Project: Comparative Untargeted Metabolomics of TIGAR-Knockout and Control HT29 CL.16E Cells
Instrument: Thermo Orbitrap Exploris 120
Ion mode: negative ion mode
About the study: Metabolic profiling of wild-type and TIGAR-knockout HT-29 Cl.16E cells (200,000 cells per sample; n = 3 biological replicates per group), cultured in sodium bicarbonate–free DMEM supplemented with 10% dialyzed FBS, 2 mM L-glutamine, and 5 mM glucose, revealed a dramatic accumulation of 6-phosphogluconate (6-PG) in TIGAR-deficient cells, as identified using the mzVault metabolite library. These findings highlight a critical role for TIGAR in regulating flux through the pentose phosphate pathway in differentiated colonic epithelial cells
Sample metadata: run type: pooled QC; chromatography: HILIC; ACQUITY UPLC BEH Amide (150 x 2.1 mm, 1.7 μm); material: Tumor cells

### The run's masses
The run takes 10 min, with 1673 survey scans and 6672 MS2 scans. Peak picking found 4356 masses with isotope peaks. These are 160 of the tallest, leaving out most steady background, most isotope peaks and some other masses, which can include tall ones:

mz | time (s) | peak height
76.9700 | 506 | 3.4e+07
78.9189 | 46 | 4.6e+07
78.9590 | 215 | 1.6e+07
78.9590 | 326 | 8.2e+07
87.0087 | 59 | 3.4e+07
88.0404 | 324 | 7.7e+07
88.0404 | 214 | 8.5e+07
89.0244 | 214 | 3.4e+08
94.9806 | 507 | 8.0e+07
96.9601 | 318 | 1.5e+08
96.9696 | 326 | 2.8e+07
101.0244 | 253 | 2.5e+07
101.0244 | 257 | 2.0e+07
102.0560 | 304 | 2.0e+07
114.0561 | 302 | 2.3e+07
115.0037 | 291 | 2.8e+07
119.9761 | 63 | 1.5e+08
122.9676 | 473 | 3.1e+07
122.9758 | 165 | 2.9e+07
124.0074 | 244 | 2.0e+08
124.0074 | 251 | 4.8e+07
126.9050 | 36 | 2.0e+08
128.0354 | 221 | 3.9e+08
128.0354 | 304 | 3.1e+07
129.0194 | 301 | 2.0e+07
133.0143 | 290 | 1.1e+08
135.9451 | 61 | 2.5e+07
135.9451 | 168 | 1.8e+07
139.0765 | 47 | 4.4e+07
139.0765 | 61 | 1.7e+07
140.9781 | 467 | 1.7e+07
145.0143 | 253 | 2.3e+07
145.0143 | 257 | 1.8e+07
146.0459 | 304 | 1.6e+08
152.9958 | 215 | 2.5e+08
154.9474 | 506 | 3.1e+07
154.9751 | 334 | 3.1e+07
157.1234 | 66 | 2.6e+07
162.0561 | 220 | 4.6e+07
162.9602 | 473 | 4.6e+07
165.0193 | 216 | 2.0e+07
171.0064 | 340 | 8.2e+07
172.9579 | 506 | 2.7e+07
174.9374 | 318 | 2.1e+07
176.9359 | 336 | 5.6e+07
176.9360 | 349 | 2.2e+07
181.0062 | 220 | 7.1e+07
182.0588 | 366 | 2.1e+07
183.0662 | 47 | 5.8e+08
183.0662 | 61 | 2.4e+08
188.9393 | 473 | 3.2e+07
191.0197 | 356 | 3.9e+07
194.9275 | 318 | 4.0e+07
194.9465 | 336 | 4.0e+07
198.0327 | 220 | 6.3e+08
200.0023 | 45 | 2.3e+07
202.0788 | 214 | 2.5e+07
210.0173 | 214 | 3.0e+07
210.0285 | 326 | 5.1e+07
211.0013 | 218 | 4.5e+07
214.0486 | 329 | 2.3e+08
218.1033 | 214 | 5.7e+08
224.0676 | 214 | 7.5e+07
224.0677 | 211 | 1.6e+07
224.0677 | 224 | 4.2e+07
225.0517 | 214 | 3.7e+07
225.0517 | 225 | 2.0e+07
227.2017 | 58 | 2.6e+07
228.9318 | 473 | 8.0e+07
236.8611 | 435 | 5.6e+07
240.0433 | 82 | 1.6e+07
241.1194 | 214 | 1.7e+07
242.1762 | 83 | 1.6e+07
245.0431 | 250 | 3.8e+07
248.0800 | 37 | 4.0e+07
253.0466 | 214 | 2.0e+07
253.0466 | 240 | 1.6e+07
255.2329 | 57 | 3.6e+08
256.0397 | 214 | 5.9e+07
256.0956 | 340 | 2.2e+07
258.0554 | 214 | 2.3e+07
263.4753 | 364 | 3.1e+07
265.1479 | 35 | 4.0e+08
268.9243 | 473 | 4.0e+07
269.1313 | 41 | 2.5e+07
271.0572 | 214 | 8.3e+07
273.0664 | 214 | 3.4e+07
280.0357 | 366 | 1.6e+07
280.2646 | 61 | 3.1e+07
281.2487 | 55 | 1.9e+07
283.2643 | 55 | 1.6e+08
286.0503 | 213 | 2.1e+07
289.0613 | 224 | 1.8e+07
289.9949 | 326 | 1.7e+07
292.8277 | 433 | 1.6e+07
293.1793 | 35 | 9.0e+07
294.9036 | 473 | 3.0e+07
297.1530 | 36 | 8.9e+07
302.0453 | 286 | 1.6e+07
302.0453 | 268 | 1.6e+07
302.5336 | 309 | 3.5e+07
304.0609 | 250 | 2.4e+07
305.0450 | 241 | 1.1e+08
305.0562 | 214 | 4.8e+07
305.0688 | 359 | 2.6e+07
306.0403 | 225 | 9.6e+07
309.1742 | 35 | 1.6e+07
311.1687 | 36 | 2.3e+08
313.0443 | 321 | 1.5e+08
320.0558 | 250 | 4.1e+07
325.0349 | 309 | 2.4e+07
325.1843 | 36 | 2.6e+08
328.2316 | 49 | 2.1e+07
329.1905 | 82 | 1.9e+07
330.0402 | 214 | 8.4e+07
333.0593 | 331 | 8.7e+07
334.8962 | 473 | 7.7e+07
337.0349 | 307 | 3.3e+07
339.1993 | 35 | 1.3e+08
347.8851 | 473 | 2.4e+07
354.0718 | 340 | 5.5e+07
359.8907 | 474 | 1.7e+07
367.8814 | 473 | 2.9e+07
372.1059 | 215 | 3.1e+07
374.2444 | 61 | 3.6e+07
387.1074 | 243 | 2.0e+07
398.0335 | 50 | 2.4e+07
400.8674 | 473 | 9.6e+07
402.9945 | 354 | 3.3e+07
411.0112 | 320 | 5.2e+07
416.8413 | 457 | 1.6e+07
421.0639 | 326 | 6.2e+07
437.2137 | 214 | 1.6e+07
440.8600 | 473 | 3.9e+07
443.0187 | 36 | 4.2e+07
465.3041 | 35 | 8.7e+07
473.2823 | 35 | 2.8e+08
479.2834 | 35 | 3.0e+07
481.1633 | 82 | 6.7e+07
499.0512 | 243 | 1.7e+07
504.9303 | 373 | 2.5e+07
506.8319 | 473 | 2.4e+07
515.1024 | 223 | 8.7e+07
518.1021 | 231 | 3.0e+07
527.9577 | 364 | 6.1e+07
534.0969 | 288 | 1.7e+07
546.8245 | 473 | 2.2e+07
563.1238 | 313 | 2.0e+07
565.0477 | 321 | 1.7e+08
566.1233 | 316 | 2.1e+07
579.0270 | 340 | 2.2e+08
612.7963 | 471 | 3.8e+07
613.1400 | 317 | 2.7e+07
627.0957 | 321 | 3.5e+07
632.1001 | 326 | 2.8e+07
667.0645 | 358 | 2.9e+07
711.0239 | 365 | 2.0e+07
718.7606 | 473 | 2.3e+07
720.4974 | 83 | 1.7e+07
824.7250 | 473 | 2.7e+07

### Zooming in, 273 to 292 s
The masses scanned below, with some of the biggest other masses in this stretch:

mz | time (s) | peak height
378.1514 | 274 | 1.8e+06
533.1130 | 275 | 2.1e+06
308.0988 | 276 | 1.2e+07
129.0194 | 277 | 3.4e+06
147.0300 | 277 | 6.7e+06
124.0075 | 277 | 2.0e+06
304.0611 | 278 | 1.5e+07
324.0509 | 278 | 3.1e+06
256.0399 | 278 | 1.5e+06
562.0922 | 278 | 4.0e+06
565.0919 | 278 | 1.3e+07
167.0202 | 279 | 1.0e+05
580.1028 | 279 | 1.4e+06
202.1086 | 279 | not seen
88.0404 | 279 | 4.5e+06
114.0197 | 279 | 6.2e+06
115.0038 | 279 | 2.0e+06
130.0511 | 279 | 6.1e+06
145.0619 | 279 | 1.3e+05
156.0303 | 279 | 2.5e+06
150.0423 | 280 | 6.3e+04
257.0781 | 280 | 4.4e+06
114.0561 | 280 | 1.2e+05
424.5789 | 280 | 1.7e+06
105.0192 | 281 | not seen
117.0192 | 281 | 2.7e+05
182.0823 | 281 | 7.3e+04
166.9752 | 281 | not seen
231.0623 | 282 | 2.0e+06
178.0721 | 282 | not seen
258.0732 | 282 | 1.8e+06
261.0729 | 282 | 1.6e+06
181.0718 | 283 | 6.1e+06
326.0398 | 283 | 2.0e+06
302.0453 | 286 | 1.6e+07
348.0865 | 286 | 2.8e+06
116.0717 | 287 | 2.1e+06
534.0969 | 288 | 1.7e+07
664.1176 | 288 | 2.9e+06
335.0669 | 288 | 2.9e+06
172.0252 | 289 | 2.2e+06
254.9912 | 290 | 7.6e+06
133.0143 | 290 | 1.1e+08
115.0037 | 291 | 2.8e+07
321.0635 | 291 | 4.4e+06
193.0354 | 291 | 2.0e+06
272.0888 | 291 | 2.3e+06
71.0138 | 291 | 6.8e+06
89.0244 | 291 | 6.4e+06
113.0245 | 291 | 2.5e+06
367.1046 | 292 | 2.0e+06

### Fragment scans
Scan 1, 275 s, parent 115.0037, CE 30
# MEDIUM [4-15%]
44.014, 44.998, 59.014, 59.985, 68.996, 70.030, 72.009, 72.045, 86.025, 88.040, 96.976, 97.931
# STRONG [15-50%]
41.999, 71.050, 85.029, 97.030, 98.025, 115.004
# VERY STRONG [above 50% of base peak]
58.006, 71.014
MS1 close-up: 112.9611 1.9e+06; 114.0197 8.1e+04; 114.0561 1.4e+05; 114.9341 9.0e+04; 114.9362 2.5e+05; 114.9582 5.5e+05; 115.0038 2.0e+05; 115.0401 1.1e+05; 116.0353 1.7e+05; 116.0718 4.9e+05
Ion formula C4H3O4-; adduct and structure open. (p = 1.00).
Fragment ions: m/z 44.998 CHO2- loss of C3H2O2; m/z 59.014 C2H3O2- loss of C2O2; m/z 71.014 C3H3O2- loss of CO2; m/z 115.004 C4H3O4- (precursor)

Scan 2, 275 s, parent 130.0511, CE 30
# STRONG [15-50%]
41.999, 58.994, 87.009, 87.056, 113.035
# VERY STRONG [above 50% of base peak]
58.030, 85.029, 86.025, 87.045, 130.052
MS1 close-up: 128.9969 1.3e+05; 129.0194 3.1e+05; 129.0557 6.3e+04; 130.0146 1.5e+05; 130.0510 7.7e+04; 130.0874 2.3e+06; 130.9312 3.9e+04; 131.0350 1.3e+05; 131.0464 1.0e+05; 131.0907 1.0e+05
Ion formula C5H8NO3-; adduct and structure open. Possibly formed in the source. (p = 0.97).
Fragment ions: m/z 41.999 CNO- loss of C4H8O2; m/z 58.030 C2H4NO- loss of C3H4O2; m/z 85.029 C4H5O2- loss of CH3NO; m/z 86.025 C3H4NO2- loss of C2H4O; m/z 87.009 C3H3O3- loss of C2H5N; m/z 87.045 C4H7O2- loss of HNCO; m/z 130.052 C5H8NO3- (precursor)

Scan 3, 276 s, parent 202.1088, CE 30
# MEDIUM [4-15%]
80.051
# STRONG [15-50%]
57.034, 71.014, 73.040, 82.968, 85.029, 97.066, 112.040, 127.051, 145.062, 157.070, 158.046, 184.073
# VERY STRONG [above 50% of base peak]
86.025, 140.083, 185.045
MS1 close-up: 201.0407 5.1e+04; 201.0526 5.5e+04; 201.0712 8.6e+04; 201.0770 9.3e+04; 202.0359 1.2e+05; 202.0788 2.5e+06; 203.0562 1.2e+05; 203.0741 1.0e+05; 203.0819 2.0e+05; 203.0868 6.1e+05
Tentative composition C9H16NO4-. (p = 0.63).
Fragment ions: m/z 57.034 C3H5O-; m/z 71.014 C3H3O2-; m/z 80.051 C5H6N-; m/z 85.029 C4H5O2-; m/z 86.025 C3H4NO2-; m/z 97.066 C6H9O-; m/z 112.040 C5H6NO2- loss of C4H10O2; m/z 158.046 C6H8NO4- loss of C3H8

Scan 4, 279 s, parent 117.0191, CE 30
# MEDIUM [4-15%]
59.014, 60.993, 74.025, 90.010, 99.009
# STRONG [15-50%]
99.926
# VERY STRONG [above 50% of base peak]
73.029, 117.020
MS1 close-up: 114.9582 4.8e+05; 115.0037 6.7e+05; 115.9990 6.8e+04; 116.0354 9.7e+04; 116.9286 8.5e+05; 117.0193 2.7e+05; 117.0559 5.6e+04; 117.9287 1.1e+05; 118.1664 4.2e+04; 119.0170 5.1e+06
Ion formula C4H5O4-; adduct and structure open. (p = 1.00).
Fragment ions: m/z 59.014 C2H3O2- loss of C2H2O2; m/z 60.993 CHO3- loss of C3H4O; m/z 73.029 C3H5O2- loss of CO2; m/z 99.009 C4H3O3- loss of H2O; m/z 117.020 C4H5O4- (precursor)

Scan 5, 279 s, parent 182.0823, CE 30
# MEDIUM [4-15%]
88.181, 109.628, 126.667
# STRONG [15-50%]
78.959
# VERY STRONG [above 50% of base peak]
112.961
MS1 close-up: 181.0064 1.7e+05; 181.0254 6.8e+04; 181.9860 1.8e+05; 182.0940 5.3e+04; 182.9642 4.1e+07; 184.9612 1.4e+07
Tentative composition C9H12NO3-. Some main peaks are unassigned, so the spectrum may be mixed.

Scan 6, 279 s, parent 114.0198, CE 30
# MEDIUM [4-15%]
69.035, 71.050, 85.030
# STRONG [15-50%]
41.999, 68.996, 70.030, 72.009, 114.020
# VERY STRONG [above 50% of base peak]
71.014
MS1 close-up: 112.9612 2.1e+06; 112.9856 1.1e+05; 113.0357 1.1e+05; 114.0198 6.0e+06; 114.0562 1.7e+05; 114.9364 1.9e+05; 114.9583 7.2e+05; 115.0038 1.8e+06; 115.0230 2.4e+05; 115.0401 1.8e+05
Ion formula C4H4NO3-; adduct and structure open. (p = 1.00).
Fragment ions: m/z 41.999 CNO- loss of C3H4O2; m/z 70.030 C3H4NO- loss of CO2; m/z 71.014 C3H3O2- loss of HNCO; m/z 72.009 C2H2NO2- loss of C2H2O; m/z 114.020 C4H4NO3- (precursor)

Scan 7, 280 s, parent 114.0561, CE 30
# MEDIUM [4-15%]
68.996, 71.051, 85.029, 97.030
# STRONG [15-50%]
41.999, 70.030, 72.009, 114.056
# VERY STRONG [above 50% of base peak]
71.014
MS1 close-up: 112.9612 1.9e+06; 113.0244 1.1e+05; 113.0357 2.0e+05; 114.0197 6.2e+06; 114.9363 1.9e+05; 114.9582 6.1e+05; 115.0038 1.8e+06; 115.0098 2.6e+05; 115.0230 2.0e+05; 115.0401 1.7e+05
Ion formula C5H8NO2-; adduct and structure open. Possibly formed in the source. (p = 1.00).
Fragment ions: m/z 41.999 CNO- loss of C4H8O; m/z 70.030 C3H4NO- loss of C2H4O; m/z 71.014 C3H3O2- loss of C2H5N; m/z 71.051 C4H7O- loss of HNCO; m/z 72.009 C2H2NO2- loss of C3H6; m/z 85.029 C4H5O2- loss of CH3N; m/z 97.030 C5H5O2- loss of NH3; m/z 114.056 C5H8NO2- (precursor)

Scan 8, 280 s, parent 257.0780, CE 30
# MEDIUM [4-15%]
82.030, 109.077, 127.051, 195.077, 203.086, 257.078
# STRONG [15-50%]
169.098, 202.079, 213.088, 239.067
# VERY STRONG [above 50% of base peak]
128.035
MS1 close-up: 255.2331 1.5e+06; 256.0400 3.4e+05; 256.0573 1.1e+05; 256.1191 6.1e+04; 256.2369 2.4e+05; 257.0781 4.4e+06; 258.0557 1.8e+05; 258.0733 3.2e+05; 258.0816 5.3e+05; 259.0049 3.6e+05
Ion formula C10H13N2O6-; adduct and structure open. (p = 1.00).
Fragment ions: m/z 82.030 C4H4NO-; m/z 109.077 C6H9N2-; m/z 127.051 C5H7N2O2-; m/z 128.035 C5H6NO3-; m/z 169.098 C8H13N2O2- loss of C2O4; m/z 195.077 C9H11N2O3- loss of CH2O3; m/z 213.088 C9H13N2O4- loss of CO2; m/z 239.067 C10H11N2O5- loss of H2O; m/z 257.078 C10H13N2O6- (precursor)

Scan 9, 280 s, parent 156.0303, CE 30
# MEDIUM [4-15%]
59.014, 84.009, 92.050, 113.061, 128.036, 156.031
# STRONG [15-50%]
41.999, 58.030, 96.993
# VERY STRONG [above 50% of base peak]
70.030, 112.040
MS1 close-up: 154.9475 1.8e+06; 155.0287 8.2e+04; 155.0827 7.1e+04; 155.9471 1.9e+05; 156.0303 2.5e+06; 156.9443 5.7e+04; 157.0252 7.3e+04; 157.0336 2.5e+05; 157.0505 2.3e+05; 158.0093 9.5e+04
Ion formula C6H6NO4-; adduct and structure open. (p = 1.00).
Fragment ions: m/z 41.999 CNO-; m/z 58.030 C2H4NO- loss of C4H2O3; m/z 59.014 C2H3O2- loss of C4H3NO2; m/z 70.030 C3H4NO- loss of C3H2O3; m/z 84.009 C3H2NO2- loss of C3H4O2; m/z 96.993 C4HO3- loss of C2H5NO; m/z 112.040 C5H6NO2- loss of CO2; m/z 128.036 C5H6NO3- loss of CO; m/z 156.031 C6H6NO4- (precursor)

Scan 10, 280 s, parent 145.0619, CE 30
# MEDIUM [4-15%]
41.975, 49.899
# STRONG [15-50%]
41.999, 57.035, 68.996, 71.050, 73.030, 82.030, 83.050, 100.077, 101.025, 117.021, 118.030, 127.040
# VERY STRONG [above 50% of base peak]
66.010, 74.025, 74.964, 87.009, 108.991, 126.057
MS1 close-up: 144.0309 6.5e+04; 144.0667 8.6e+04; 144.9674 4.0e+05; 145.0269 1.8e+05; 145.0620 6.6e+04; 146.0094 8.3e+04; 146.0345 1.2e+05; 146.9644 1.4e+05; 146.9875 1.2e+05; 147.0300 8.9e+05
C5H9N2O3-; most likely C5H10N2O3 as [M-H]-. No structure assigned. The spectrum may be mixed.

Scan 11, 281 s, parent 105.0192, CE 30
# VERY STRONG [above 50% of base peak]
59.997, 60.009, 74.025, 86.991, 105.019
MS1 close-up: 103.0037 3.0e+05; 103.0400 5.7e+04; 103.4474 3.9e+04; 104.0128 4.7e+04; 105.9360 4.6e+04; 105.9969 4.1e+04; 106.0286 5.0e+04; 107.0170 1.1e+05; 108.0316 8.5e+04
Ion formula C3H5O4-; adduct and structure open. This ion alone may not settle the call. Some main peaks are unassigned, so the spectrum may be mixed.

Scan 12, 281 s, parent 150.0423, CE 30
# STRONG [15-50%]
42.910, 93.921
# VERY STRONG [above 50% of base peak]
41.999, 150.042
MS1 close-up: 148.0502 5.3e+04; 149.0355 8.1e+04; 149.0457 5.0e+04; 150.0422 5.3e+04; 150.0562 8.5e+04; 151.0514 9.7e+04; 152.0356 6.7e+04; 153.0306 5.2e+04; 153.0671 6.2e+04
Tentative composition C5H4N5O-. The spectrum may be mixed.

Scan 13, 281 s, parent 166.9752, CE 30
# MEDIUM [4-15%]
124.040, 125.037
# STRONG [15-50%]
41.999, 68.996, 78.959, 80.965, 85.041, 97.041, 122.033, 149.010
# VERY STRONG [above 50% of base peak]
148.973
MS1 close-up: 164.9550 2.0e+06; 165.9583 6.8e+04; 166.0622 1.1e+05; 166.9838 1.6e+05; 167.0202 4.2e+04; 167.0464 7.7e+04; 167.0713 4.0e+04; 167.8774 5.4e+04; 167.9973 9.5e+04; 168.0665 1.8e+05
Formula: undetermined. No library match.

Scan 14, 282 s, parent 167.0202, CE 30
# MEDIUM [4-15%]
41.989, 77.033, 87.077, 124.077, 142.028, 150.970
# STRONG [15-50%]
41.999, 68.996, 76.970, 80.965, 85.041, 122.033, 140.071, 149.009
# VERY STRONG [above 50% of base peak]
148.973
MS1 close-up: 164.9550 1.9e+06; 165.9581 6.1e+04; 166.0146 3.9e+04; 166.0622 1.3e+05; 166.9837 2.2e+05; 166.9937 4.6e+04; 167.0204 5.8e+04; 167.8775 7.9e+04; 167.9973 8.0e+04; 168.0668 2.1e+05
Likely inorganic or metal-containing ion. A better scan would help confirm this. (p = 0.78) The spectrum may be mixed.

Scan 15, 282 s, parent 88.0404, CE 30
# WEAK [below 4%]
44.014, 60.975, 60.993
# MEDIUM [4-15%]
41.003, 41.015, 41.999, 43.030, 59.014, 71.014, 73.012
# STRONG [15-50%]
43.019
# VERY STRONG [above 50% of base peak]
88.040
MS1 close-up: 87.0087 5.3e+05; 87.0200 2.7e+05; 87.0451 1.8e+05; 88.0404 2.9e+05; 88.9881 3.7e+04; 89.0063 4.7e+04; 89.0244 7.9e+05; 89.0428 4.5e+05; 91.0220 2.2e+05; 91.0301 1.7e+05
Mass differences fit NH3 to 71.014, CH3NO to 43.019, C2H6O to 41.999. Low-mass fragments fit 71.014 C3H3O2-, 59.014 C2H3O2-, 43.019 C2H3O-, 41.003 C2HO-. Formula: undetermined. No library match.

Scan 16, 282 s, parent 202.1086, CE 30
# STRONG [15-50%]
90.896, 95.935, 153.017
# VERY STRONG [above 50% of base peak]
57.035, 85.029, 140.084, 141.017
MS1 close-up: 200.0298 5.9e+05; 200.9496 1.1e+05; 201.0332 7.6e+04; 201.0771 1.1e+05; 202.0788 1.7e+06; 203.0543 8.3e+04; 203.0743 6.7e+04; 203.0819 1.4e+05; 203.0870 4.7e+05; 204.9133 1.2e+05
Ion formula C9H16NO4-; adduct and structure open. (p = 0.95).
Fragment ions: m/z 57.035 C3H5O-; m/z 85.029 C4H5O2-

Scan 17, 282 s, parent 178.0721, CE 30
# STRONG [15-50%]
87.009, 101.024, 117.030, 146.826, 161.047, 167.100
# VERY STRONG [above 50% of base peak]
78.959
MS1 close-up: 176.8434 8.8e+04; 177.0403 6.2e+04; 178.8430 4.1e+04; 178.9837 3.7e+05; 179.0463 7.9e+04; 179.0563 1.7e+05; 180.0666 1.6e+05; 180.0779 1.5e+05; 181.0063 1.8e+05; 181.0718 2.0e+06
C6H12NO5-; most likely C6H13NO5 as [M-H]-. No structure assigned. Some main peaks are unassigned, so the spectrum may be mixed.

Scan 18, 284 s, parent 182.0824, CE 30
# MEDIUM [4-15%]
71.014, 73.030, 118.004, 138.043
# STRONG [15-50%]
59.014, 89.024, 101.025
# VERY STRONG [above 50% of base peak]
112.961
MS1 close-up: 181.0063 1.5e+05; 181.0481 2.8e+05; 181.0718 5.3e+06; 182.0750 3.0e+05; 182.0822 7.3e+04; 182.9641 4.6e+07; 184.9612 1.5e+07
Tentative composition C9H12NO3-. The spectrum may be mixed.

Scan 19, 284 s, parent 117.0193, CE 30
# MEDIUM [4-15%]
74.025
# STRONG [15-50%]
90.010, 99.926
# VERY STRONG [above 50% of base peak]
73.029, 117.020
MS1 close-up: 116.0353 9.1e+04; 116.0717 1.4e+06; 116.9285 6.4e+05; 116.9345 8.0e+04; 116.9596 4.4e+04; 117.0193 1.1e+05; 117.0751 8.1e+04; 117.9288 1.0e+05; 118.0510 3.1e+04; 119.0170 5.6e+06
Ion formula C4H5O4-; adduct and structure open. (p = 1.00).
Fragment ions: m/z 73.029 C3H5O2- loss of CO2; m/z 117.020 C4H5O4- (precursor)

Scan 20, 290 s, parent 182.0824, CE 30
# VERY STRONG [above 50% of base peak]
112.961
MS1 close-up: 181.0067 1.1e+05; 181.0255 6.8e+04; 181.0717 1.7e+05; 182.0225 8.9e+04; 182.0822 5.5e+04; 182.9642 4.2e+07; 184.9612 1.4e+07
Tentative composition C9H12NO3-. This ion alone may not settle the call. Some main peaks are unassigned, so the spectrum may be mixed. The spectrum may be mixed.

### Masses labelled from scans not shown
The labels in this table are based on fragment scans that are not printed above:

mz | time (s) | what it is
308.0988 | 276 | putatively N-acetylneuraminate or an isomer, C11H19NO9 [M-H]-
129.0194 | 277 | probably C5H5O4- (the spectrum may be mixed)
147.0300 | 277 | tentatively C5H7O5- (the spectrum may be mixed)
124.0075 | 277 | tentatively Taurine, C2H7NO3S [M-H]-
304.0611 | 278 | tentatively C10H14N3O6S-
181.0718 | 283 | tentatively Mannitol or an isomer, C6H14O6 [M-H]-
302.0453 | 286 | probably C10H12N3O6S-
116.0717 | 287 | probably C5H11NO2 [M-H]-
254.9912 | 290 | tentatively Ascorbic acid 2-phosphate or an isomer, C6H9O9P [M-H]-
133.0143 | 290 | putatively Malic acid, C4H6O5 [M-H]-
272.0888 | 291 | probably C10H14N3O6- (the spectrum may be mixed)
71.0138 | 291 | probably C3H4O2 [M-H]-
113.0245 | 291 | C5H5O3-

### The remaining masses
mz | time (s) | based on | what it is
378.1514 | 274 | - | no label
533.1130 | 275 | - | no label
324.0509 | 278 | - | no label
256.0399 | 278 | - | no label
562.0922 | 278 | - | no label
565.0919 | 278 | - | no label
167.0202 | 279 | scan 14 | probably an inorganic or metal-containing ion
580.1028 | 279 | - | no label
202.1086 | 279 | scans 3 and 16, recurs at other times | tentatively C9H16NO4- (not in the survey scan, so doubtful) (perhaps background, or a peak's tail)
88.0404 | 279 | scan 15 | no label
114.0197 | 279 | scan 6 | C4H4NO3-
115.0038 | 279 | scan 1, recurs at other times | C4H3O4- (perhaps background, or a peak's tail)
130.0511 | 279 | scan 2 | C5H8NO3-
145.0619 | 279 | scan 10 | probably C5H10N2O3 [M-H]- (the spectrum may be mixed)
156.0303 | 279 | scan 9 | C6H6NO4-
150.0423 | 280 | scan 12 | tentatively C5H4N5O- (the spectrum may be mixed)
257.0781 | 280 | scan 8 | C10H13N2O6-
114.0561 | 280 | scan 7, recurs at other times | C5H8NO2- (perhaps background, or a peak's tail)
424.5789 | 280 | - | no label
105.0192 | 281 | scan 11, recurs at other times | probably C3H5O4- (the spectrum may be mixed) (not in the survey scan, so doubtful) (perhaps background, or a peak's tail)
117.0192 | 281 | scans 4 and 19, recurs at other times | C4H5O4- (perhaps background, or a peak's tail)
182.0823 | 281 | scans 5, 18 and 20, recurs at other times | tentatively C9H12NO3- (the spectrum may be mixed) (perhaps background, or a peak's tail)
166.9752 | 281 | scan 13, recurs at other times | no label (perhaps background, or a peak's tail)
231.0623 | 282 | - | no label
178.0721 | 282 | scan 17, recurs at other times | probably C6H13NO5 [M-H]- (the spectrum may be mixed) (not in the survey scan, so doubtful) (perhaps background, or a peak's tail)
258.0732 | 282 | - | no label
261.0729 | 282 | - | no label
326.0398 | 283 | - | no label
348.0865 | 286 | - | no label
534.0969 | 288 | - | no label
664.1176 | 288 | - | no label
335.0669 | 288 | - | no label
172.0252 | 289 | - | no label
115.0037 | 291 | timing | probably [M-H-H2O]- of the molecule that gives 133.0143 (putatively Malic acid)
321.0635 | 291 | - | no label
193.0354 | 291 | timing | probably [M+CH3COO]- of the molecule that gives 133.0143 (putatively Malic acid)
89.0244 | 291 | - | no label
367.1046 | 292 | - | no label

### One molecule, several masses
- At 290 s, 3 masses probably come from one molecule, putatively Malic acid (C4H6O5): 133.0143 [M-H]-, 193.0354 [M+CH3COO]- and 115.0037 [M-H-H2O]-.